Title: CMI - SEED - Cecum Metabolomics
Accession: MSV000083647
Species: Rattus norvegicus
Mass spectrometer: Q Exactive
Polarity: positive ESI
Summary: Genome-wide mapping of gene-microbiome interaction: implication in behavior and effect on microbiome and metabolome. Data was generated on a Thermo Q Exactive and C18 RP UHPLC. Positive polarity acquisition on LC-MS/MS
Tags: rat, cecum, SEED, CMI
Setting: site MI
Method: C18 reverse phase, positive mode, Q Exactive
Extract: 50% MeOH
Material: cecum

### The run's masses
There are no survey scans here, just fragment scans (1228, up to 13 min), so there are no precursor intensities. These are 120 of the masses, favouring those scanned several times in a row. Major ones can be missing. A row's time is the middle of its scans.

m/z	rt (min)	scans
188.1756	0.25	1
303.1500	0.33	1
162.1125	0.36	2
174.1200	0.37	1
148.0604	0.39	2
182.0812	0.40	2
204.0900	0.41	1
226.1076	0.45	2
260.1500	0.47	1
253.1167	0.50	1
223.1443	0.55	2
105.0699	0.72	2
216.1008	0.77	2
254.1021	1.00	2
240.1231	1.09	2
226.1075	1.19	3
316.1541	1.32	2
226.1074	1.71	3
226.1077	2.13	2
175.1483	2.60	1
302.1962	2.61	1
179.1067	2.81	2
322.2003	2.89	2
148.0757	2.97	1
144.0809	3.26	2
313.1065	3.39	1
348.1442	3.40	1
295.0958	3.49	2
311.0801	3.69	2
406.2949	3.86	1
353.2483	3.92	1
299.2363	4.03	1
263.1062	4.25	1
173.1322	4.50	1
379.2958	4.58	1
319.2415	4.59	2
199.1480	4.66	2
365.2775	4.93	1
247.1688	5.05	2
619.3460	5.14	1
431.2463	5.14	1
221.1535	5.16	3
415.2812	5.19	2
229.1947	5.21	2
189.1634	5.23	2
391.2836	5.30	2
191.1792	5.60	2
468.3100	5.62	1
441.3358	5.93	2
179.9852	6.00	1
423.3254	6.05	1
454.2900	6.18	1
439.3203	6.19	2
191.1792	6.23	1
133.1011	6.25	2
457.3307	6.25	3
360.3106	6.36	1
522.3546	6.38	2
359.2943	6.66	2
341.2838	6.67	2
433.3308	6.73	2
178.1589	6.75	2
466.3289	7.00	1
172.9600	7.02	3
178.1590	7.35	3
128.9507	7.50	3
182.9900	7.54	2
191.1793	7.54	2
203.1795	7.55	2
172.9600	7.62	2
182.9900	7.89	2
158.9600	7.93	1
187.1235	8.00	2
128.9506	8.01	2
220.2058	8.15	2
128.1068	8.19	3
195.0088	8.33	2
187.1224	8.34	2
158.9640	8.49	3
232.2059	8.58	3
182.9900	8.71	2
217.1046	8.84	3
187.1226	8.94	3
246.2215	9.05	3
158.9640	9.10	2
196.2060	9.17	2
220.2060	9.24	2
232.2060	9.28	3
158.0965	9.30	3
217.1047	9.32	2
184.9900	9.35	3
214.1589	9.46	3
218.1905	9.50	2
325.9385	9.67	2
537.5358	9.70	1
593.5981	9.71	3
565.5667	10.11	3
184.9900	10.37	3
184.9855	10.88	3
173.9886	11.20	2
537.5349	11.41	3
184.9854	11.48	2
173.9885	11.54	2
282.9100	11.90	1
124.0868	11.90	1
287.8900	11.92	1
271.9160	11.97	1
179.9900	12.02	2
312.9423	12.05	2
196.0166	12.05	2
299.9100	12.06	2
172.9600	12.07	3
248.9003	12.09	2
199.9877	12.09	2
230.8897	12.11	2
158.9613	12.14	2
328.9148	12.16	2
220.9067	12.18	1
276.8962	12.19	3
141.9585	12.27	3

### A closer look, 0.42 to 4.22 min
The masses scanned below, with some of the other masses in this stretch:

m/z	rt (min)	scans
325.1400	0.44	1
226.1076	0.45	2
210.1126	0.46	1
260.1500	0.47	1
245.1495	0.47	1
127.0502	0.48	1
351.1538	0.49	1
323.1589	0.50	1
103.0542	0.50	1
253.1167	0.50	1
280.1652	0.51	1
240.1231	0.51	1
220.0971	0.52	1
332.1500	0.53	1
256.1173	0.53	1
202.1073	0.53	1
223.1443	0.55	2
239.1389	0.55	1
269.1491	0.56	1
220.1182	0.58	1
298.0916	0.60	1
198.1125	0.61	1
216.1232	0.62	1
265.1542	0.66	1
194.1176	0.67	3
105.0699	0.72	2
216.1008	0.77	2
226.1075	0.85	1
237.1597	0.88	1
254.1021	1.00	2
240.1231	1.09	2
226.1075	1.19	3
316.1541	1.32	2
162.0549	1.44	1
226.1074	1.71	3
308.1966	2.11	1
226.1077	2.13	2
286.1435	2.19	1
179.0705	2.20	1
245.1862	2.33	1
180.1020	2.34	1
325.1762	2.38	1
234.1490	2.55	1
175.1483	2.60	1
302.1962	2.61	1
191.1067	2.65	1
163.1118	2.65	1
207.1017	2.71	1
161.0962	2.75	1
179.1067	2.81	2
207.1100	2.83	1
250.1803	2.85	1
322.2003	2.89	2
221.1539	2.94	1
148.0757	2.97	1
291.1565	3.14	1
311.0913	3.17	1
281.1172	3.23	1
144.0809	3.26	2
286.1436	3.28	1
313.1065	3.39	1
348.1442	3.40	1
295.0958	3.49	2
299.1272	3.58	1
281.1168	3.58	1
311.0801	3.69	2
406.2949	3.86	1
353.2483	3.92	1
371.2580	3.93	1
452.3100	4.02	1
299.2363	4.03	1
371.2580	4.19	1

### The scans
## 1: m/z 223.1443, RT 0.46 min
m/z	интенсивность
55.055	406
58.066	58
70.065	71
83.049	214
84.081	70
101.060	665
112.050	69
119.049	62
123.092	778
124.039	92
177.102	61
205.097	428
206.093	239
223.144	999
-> Ion formula probably C12H19N2O2+.
Peaks: 55.055 C4H7+ (loss of C8H12N2O2) | 58.066 C3H8N+ (loss of C9H11NO2) | 70.065 C4H8N+ (loss of C8H11NO2) | 83.049 C5H7O+ (loss of C7H12N2O) | 84.081 C5H10N+ (loss of C7H9NO2) | 101.060 C5H9O2+ (loss of C7H10N2) | 119.049 C8H7O+ (loss of C4H12N2O) | 123.092 C7H11N2+ (loss of C5H8O2) | 124.039 C6H6NO2+ (loss of C6H13N) | 177.102 C10H13N2O+ (loss of C2H6O) | 223.144 C12H19N2O2+ (precursor)

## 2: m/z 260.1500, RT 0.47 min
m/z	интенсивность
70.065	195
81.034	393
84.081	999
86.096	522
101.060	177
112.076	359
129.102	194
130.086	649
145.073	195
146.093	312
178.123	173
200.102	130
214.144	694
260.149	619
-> Ion formula probably C12H22NO5+.
Peaks: 70.065 C4H8N+ (loss of C8H14O5) | 81.034 C5H5O+ (loss of C7H17NO4) | 84.081 C5H10N+ (loss of C7H12O5) | 86.096 C5H12N+ (loss of C7H10O5) | 101.060 C5H9O2+ (loss of C7H13NO3) | 112.076 C6H10NO+ (loss of C6H12O4) | 130.086 C6H12NO2+ (loss of C6H10O3) | 178.123 C11H16NO+ | 214.144 C11H20NO3+ (loss of CH2O2) | 260.149 C12H22NO5+ (precursor)

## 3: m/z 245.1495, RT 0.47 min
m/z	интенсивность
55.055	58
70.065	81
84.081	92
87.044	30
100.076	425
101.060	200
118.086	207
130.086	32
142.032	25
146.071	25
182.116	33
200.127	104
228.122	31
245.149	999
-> The ion is C11H21N2O4+.
Peaks: 55.055 C4H7+ (loss of C7H14N2O4) | 70.065 C4H8N+ (loss of C7H13NO4) | 84.081 C5H10N+ (loss of C6H11NO4) | 87.044 C4H7O2+ (loss of C7H14N2O2) | 100.076 C5H10NO+ (loss of C6H11NO3) | 101.060 C5H9O2+ (loss of C6H12N2O2) | 118.086 C5H12NO2+ (loss of C6H9NO2) | 130.086 C6H12NO2+ (loss of C5H9NO2) | 200.127 C10H18NO3+ (loss of CH3NO) | 228.122 C11H18NO4+ (loss of NH3) | 245.149 C11H21N2O4+ (precursor)

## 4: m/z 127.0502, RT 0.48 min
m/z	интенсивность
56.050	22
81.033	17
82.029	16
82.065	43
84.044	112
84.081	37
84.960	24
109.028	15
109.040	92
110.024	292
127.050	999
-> Tentative: Thymine (C5H6N2O2, [M+H]+), Cc1c[nH]c(=O)[nH]c1=O, or a close isomer.
Peaks: 56.050 C3H6N+ (loss of C2HNO2) | 82.029 C4H4NO+ (loss of CH3NO) | 84.044 C4H6NO+ (loss of HNCO) | 109.040 C5H5N2O+ (loss of H2O) | 110.024 C5H4NO2+ (loss of NH3) | 127.050 C5H7N2O2+ (precursor)

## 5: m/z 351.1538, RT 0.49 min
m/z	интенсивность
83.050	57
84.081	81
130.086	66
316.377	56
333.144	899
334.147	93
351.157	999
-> Losses from the precursor: H2O to 333.144. Candidate ion formulas, none certain: C17H23N2O6+, score 0.67. The first would be C17H22N2O6 as [M+H]+. If C17H23N2O6+: peaks explained: 333.144 C17H21N2O5+, 130.086 C6H12NO2+, 84.081 C5H10N+, 83.050 C5H7O+.

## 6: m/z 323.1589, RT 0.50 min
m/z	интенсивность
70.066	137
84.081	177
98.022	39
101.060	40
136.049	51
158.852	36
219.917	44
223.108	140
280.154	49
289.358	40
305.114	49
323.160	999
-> Losses from the precursor: HNCO to 280.154. Small ions: 101.060 C5H9O2+, 84.081 C5H10N+, 70.066 C4H8N+. Often a marker: 84.081 (lysine or pipecolate immonium), 70.066 (proline immonium); isomers are possible.

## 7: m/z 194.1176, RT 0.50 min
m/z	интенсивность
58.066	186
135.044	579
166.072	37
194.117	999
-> [M]+ of C11H16NO2; best candidate, uncertain: (4-carboxyphenyl)methyl-trimethylazanium, C[N+](C)(C)Cc1ccc(C(=O)O)cc1.
Ranked candidates for C11H16NO2 [M]+: 56% (4-carboxyphenyl)methyl-trimethylazanium, C[N+](C)(C)Cc1ccc(C(=O)O)cc1 | 6% (3-carboxyphenyl)methyl-trimethylazanium, C[N+](C)(C)Cc1cccc(C(=O)O)c1 | 38% something else
Peaks: 58.066 C3H8N+ (loss of C8H8O2) | 135.044 C8H7O2+ (loss of C3H9N) | 194.117 C11H16NO2+ (precursor)

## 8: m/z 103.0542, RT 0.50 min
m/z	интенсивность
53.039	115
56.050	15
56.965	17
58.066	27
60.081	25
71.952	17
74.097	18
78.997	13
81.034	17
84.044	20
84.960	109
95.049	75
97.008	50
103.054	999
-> The ion is C8H7+. A better scan would help confirm this.

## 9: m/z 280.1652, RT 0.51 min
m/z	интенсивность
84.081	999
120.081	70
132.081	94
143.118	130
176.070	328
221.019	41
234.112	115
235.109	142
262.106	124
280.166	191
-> The ion is C14H22N3O3+.
Peaks: 84.081 C5H10N+ (loss of C9H12N2O3) | 120.081 C8H10N+ (loss of C6H12N2O3) | 132.081 C9H10N+ (loss of C5H12N2O3) | 143.118 C7H15N2O+ (loss of C7H7NO2) | 176.070 C10H10NO2+ (loss of C4H12N2O) | 234.112 C13H16NO3+ (loss of CH6N2) | 280.166 C14H22N3O3+ (precursor)

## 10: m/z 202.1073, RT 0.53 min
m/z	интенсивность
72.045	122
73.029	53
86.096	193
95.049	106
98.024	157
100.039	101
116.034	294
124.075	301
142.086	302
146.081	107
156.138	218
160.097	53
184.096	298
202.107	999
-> The ion is C9H16NO4+. Likely class: Organooxygen compounds.
Peaks: 72.045 C3H6NO+ (loss of C6H10O3) | 73.029 C3H5O2+ (loss of C6H11NO2) | 86.096 C5H12N+ (loss of C4H4O4) | 95.049 C6H7O+ (loss of C3H9NO3) | 98.024 C4H4NO2+ (loss of C5H12O2) | 100.039 C4H6NO2+ (loss of C5H10O2) | 116.034 C4H6NO3+ (loss of C5H10O) | 124.075 C7H10NO+ (loss of C2H6O3) | 142.086 C7H12NO2+ (loss of C2H4O2) | 146.081 C6H12NO3+ (loss of C3H4O) | 160.097 C7H14NO3+ (loss of C2H2O) | 184.096 C9H14NO3+ (loss of H2O) | 202.107 C9H16NO4+ (precursor)

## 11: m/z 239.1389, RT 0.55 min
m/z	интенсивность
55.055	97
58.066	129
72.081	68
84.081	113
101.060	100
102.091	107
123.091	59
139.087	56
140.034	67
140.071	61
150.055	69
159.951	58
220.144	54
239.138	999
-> The ion is C12H19N2O3+.
Peaks: 55.055 C4H7+ (loss of C8H12N2O3) | 58.066 C3H8N+ (loss of C9H11NO3) | 72.081 C4H10N+ (loss of C8H9NO3) | 84.081 C5H10N+ (loss of C7H9NO3) | 101.060 C5H9O2+ (loss of C7H10N2O) | 102.091 C5H12NO+ (loss of C7H7NO2) | 123.091 C7H11N2+ (loss of C5H8O3) | 139.087 C7H11N2O+ (loss of C5H8O2) | 140.034 C6H6NO3+ (loss of C6H13N) | 140.071 C7H10NO2+ (loss of C5H9NO) | 150.055 C8H8NO2+ (loss of C4H11NO) | 239.138 C12H19N2O3+ (precursor)

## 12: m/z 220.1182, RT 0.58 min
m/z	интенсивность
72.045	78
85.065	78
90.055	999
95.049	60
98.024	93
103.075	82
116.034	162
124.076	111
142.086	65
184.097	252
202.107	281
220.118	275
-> [M+H]+, C9H17NO5, CC(C)(CO)C(O)C(=O)NCCC(=O)O, pantothenic acid [level 2].
Peaks: 72.045 C3H6NO+ (loss of C6H12O4) | 85.065 C5H9O+ (loss of C4H9NO4) | 90.055 C3H8NO2+ (loss of C6H10O3) | 95.049 C6H7O+ | 98.024 C4H4NO2+ | 103.075 C5H11O2+ (loss of C4H7NO3) | 116.034 C4H6NO3+ (loss of C5H12O2) | 124.076 C7H10NO+ | 142.086 C7H12NO2+ (loss of C2H6O3) | 184.097 C9H14NO3+ (loss of 2 H2O) | 202.107 C9H16NO4+ (loss of H2O) | 220.118 C9H18NO5+ (precursor)

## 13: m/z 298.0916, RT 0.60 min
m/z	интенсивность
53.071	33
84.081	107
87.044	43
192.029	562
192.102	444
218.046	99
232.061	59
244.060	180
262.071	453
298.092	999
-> Likely formula C13H15NO7 ([M+H]+, ion C13H16NO7+).
Peaks: 84.081 C5H10N+ | 87.044 C4H7O2+ | 192.029 C9H6NO4+ (loss of C4H10O3) | 192.102 C11H14NO2+ (loss of C2H2O5) | 232.061 C12H10NO4+ | 244.060 C13H10NO4+ (loss of 3 H2O) | 262.071 C13H12NO5+ (loss of 2 H2O) | 298.092 C13H16NO7+ (precursor)

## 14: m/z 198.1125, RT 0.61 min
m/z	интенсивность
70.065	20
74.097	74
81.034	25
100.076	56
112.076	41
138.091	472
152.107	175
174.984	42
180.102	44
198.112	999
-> The ion is C10H16NO3+.
Peaks: 70.065 C4H8N+ (loss of C6H8O3) | 74.097 C4H12N+ (loss of C6H4O3) | 81.034 C5H5O+ (loss of C5H11NO2) | 100.076 C5H10NO+ (loss of C5H6O2) | 112.076 C6H10NO+ (loss of C4H6O2) | 138.091 C8H12NO+ (loss of C2H4O2) | 152.107 C9H14NO+ (loss of CH2O2) | 180.102 C10H14NO2+ (loss of H2O) | 198.112 C10H16NO3+ (precursor)

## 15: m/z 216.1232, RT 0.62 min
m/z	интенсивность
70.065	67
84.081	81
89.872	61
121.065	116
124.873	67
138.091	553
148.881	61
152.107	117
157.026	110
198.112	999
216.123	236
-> The ion is C10H18NO4+.
Peaks: 70.065 C4H8N+ (loss of C6H10O4) | 84.081 C5H10N+ (loss of C5H8O4) | 121.065 C8H9O+ | 138.091 C8H12NO+ (loss of C2H6O3) | 152.107 C9H14NO+ (loss of CH2O2 + H2O) | 198.112 C10H16NO3+ (loss of H2O) | 216.123 C10H18NO4+ (precursor)

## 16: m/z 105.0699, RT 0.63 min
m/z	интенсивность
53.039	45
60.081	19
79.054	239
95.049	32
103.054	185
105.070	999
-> The ion is C8H9+.
Peaks: 53.039 C4H5+ (loss of C4H4) | 79.054 C6H7+ (loss of C2H2) | 105.070 C8H9+ (precursor)

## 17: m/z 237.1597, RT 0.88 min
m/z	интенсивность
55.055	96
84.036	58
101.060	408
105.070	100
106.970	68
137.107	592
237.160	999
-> The ion is C13H21N2O2+.
Peaks: 55.055 C4H7+ (loss of C9H14N2O2) | 101.060 C5H9O2+ (loss of C8H12N2) | 105.070 C8H9+ (loss of C5H12N2O2) | 137.107 C8H13N2+ (loss of C5H8O2) | 237.160 C13H21N2O2+ (precursor)

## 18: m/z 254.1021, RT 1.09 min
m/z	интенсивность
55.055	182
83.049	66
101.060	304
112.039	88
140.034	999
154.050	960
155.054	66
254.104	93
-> The ion is C12H16NO5+.
Peaks: 55.055 C4H7+ (loss of C8H9NO5) | 83.049 C5H7O+ (loss of C7H9NO4) | 101.060 C5H9O2+ (loss of C7H7NO3) | 112.039 C5H6NO2+ (loss of C7H10O3) | 140.034 C6H6NO3+ (loss of C6H10O2) | 154.050 C7H8NO3+ (loss of C5H8O2) | 254.104 C12H16NO5+ (precursor)

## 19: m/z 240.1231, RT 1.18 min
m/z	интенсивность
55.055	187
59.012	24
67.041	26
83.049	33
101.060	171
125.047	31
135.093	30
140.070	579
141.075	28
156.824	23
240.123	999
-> The ion is C12H18NO4+.
Ranked candidates for C12H17NO4 [M+H]+: 17% CCc1c(O)c(=O)ccn1CCCCC(=O)O (in silico) | 83% something else
Peaks: 55.055 C4H7+ (loss of C8H11NO4) | 59.012 C2H3O2+ (loss of C10H15NO2) | 83.049 C5H7O+ (loss of C7H11NO3) | 101.060 C5H9O2+ (loss of C7H9NO2) | 140.070 C7H10NO2+ (loss of C5H8O2) | 240.123 C12H18NO4+ (precursor)

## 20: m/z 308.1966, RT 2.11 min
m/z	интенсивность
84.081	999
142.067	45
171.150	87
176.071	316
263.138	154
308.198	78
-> The ion is C16H26N3O3+.
Peaks: 84.081 C5H10N+ | 171.150 C9H19N2O+ (loss of C7H7NO2) | 176.071 C10H10NO2+ (loss of C6H16N2O) | 308.198 C16H26N3O3+ (precursor)

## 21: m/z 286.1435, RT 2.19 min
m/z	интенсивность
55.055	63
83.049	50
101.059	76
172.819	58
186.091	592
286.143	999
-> The ion is C17H20NO3+.
Peaks: 55.055 C4H7+ | 83.049 C5H7O+ | 101.059 C5H9O2+ (loss of C12H11NO) | 186.091 C12H12NO+ (loss of C5H8O2) | 286.143 C17H20NO3+ (precursor)

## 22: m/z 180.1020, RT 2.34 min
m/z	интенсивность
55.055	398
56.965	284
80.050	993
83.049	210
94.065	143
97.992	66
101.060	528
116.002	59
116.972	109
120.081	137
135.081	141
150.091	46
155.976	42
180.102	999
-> The ion is C10H14NO2+.
Ranked candidates for C10H14NO2 [M]+: 29% carboxybutylpyridinium, O=C(O)CCCC[n+]1ccccc1 | 71% something else
Peaks: 55.055 C4H7+ (loss of C6H7NO2) | 80.050 C5H6N+ (loss of C5H8O2) | 83.049 C5H7O+ (loss of C5H7NO) | 94.065 C6H8N+ (loss of C4H6O2) | 101.060 C5H9O2+ (loss of C5H5N) | 120.081 C8H10N+ (loss of C2H4O2) | 135.081 C9H11O+ (loss of CH3NO) | 150.091 C9H12NO+ (loss of CH2O) | 180.102 C10H14NO2+ (precursor)

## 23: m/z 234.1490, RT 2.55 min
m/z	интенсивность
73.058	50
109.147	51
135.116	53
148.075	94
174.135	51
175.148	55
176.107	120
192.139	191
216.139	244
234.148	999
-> The ion is C14H20NO2+.
Peaks: 135.116 C10H15+ (loss of C4H5NO2) | 148.075 C9H10NO+ (loss of C5H10O) | 175.148 C13H19+ (loss of CHNO2) | 176.107 C11H14NO+ (loss of C3H6O) | 192.139 C12H18NO+ (loss of C2H2O) | 216.139 C14H18NO+ (loss of H2O) | 234.148 C14H20NO2+ (precursor)

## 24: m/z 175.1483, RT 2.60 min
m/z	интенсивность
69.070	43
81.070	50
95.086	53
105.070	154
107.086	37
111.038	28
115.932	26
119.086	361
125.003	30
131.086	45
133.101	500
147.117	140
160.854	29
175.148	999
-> The ion is C13H19+.
Ranked candidates for C13H20O [M+H-H2O]+: 12% 2,5,5-trimethyl-1,3,6,7-tetrahydronaphthalen-2-ol, CC1(O)CC=C2C(=CCCC2(C)C)C1 | 3% CC1=CC2=CC(O)CC(C)(C)C2CC1 (in silico) | 85% something else
Peaks: 69.070 C5H9+ (loss of C8H10) | 81.070 C6H9+ (loss of C7H10) | 95.086 C7H11+ (loss of C6H8) | 105.070 C8H9+ (loss of C5H10) | 107.086 C8H11+ (loss of C5H8) | 119.086 C9H11+ (loss of C4H8) | 131.086 C10H11+ (loss of C3H8) | 133.101 C10H13+ (loss of C3H6) | 147.117 C11H15+ (loss of C2H4) | 175.148 C13H19+ (precursor)

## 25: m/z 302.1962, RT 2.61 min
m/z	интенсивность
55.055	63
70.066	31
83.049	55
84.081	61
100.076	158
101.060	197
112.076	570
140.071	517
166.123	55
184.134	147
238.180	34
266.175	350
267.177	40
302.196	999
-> Likely formula C15H27NO5 ([M+H]+, ion C15H28NO5+).
Peaks: 55.055 C4H7+ | 70.066 C4H8N+ | 83.049 C5H7O+ | 84.081 C5H10N+ | 100.076 C5H10NO+ | 101.060 C5H9O2+ | 112.076 C6H10NO+ (loss of C9H18O4) | 140.071 C7H10NO2+ (loss of C8H18O3) | 166.123 C10H16NO+ (loss of C5H12O4) | 184.134 C10H18NO2+ (loss of C5H10O3) | 238.180 C14H24NO2+ (loss of CH2O2 + H2O) | 266.175 C15H24NO3+ (loss of 2 H2O) | 302.196 C15H28NO5+ (precursor)

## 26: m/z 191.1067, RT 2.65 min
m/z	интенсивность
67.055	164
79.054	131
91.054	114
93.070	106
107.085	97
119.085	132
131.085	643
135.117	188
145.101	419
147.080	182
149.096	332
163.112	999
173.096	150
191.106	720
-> The ion is C12H15O2+.
Peaks: 67.055 C5H7+ (loss of C7H8O2) | 79.054 C6H7+ (loss of C6H8O2) | 91.054 C7H7+ (loss of C5H8O2) | 93.070 C7H9+ (loss of C5H6O2) | 107.085 C8H11+ (loss of C4H4O2) | 119.085 C9H11+ (loss of C3H4O2) | 131.085 C10H11+ (loss of C2H4O2) | 135.117 C10H15+ (loss of C2O2) | 145.101 C11H13+ (loss of CH2O2) | 147.080 C10H11O+ (loss of C2H4O) | 149.096 C10H13O+ (loss of C2H2O) | 163.112 C11H15O+ (loss of CO) | 173.096 C12H13O+ (loss of H2O) | 191.106 C12H15O2+ (precursor)

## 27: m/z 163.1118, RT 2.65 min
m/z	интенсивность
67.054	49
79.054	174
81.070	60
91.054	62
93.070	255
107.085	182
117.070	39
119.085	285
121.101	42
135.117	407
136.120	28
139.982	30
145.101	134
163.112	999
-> The ion is C11H15O+.
Peaks: 67.054 C5H7+ (loss of C6H8O) | 79.054 C6H7+ (loss of C5H8O) | 81.070 C6H9+ (loss of C5H6O) | 91.054 C7H7+ (loss of C4H8O) | 93.070 C7H9+ (loss of C4H6O) | 107.085 C8H11+ (loss of C3H4O) | 117.070 C9H9+ (loss of C2H6O) | 119.085 C9H11+ (loss of C2H4O) | 121.101 C9H13+ (loss of C2H2O) | 135.117 C10H15+ (loss of CO) | 145.101 C11H13+ (loss of H2O) | 163.112 C11H15O+ (precursor)

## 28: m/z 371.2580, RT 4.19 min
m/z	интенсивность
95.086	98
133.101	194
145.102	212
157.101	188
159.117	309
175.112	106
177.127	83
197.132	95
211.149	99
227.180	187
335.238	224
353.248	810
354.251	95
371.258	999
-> The ion is C24H35O3+. Likely class: Steroids and steroid derivatives.
Peaks: 95.086 C7H11+ | 133.101 C10H13+ | 145.102 C11H13+ | 157.101 C12H13+ | 159.117 C12H15+ | 175.112 C12H15O+ (loss of C12H20O2) | 177.127 C12H17O+ (loss of C12H18O2) | 197.132 C15H17+ (loss of C9H18O3) | 211.149 C16H19+ (loss of C8H16O3) | 227.180 C17H23+ (loss of C7H12O3) | 335.238 C24H31O+ (loss of 2 H2O) | 353.248 C24H33O2+ (loss of H2O) | 371.258 C24H35O3+ (precursor)

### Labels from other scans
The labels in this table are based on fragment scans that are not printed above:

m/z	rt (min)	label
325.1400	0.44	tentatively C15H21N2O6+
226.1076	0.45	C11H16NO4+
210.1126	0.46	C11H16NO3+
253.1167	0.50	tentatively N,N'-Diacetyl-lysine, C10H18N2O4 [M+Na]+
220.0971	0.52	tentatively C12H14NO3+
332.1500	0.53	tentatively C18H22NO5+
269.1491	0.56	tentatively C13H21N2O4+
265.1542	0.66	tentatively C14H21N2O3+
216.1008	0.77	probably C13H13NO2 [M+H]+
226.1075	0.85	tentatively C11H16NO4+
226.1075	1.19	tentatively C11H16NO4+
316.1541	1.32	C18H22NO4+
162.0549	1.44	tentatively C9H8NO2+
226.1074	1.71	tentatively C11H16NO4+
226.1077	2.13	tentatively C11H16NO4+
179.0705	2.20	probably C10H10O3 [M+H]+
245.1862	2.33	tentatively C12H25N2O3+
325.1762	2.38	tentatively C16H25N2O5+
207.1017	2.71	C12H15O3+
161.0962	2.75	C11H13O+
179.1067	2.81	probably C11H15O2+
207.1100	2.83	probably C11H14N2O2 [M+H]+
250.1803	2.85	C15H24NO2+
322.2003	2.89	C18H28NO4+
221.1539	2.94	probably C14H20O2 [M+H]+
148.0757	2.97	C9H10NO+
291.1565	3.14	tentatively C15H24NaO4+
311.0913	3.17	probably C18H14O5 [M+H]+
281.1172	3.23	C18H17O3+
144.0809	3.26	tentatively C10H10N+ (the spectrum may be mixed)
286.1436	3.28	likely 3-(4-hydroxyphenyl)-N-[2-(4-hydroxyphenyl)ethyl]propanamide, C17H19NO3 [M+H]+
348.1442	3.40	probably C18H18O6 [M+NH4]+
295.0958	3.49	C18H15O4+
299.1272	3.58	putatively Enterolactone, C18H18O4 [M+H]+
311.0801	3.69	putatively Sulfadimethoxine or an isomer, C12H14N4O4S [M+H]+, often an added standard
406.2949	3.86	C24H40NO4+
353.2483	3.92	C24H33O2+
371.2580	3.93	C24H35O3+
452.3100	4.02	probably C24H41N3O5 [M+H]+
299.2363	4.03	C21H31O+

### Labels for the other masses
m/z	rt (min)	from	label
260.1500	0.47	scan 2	tentatively C12H22NO5+
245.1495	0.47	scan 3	C11H21N2O4+
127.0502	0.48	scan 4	tentatively Thymine or an isomer, C5H6N2O2 [M+H]+
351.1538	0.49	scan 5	unknown
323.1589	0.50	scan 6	unknown
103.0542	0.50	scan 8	probably C8H7+
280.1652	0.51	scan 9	C14H22N3O3+
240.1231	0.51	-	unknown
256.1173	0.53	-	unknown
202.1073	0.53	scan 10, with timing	probably [M+H-H2O]+ of the molecule that gives 220.1182 (putatively pantothenic acid)
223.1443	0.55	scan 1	tentatively C12H19N2O2+
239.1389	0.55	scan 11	C12H19N2O3+
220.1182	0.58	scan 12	putatively pantothenic acid, C9H17NO5 [M+H]+
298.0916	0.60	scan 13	probably C13H15NO7 [M+H]+
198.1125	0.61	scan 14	C10H16NO3+
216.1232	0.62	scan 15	C10H18NO4+
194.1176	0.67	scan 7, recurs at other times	tentatively (4-carboxyphenyl)methyl-trimethylazanium, C11H16NO2 [M]+, usually a lab contaminant (perhaps background, or a peak's tail)
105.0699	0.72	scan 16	C8H9+
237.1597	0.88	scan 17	C13H21N2O2+
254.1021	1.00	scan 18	C12H16NO5+
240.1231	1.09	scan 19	C12H18NO4+
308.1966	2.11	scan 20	C16H26N3O3+
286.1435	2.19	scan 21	C17H20NO3+
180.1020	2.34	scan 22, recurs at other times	C10H14NO2+ (perhaps background, or a peak's tail)
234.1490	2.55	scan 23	C14H20NO2+
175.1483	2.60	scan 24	C13H19+
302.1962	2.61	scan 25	probably C15H27NO5 [M+H]+
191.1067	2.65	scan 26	C12H15O2+
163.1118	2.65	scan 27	C11H15O+
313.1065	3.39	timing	probably [M+H-H2O]+ of the molecule that gives 348.1442 (C18H18O6)
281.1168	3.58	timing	probably [M+H-H2O]+ of the molecule that gives 299.1272 (putatively Enterolactone)
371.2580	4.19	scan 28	C24H35O3+

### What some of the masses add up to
- At 0.58 min, 2 masses probably come from one molecule, putatively pantothenic acid (C9H17NO5): 220.1182 [M+H]+ and 202.1073 [M+H-H2O]+.
- At 3.40 min, 2 masses probably come from one molecule, C18H18O6: 348.1442 [M+NH4]+ and 313.1065 [M+H-H2O]+.
- At 3.58 min, 2 masses probably come from one molecule, putatively Enterolactone (C18H18O4): 299.1272 [M+H]+ and 281.1168 [M+H-H2O]+.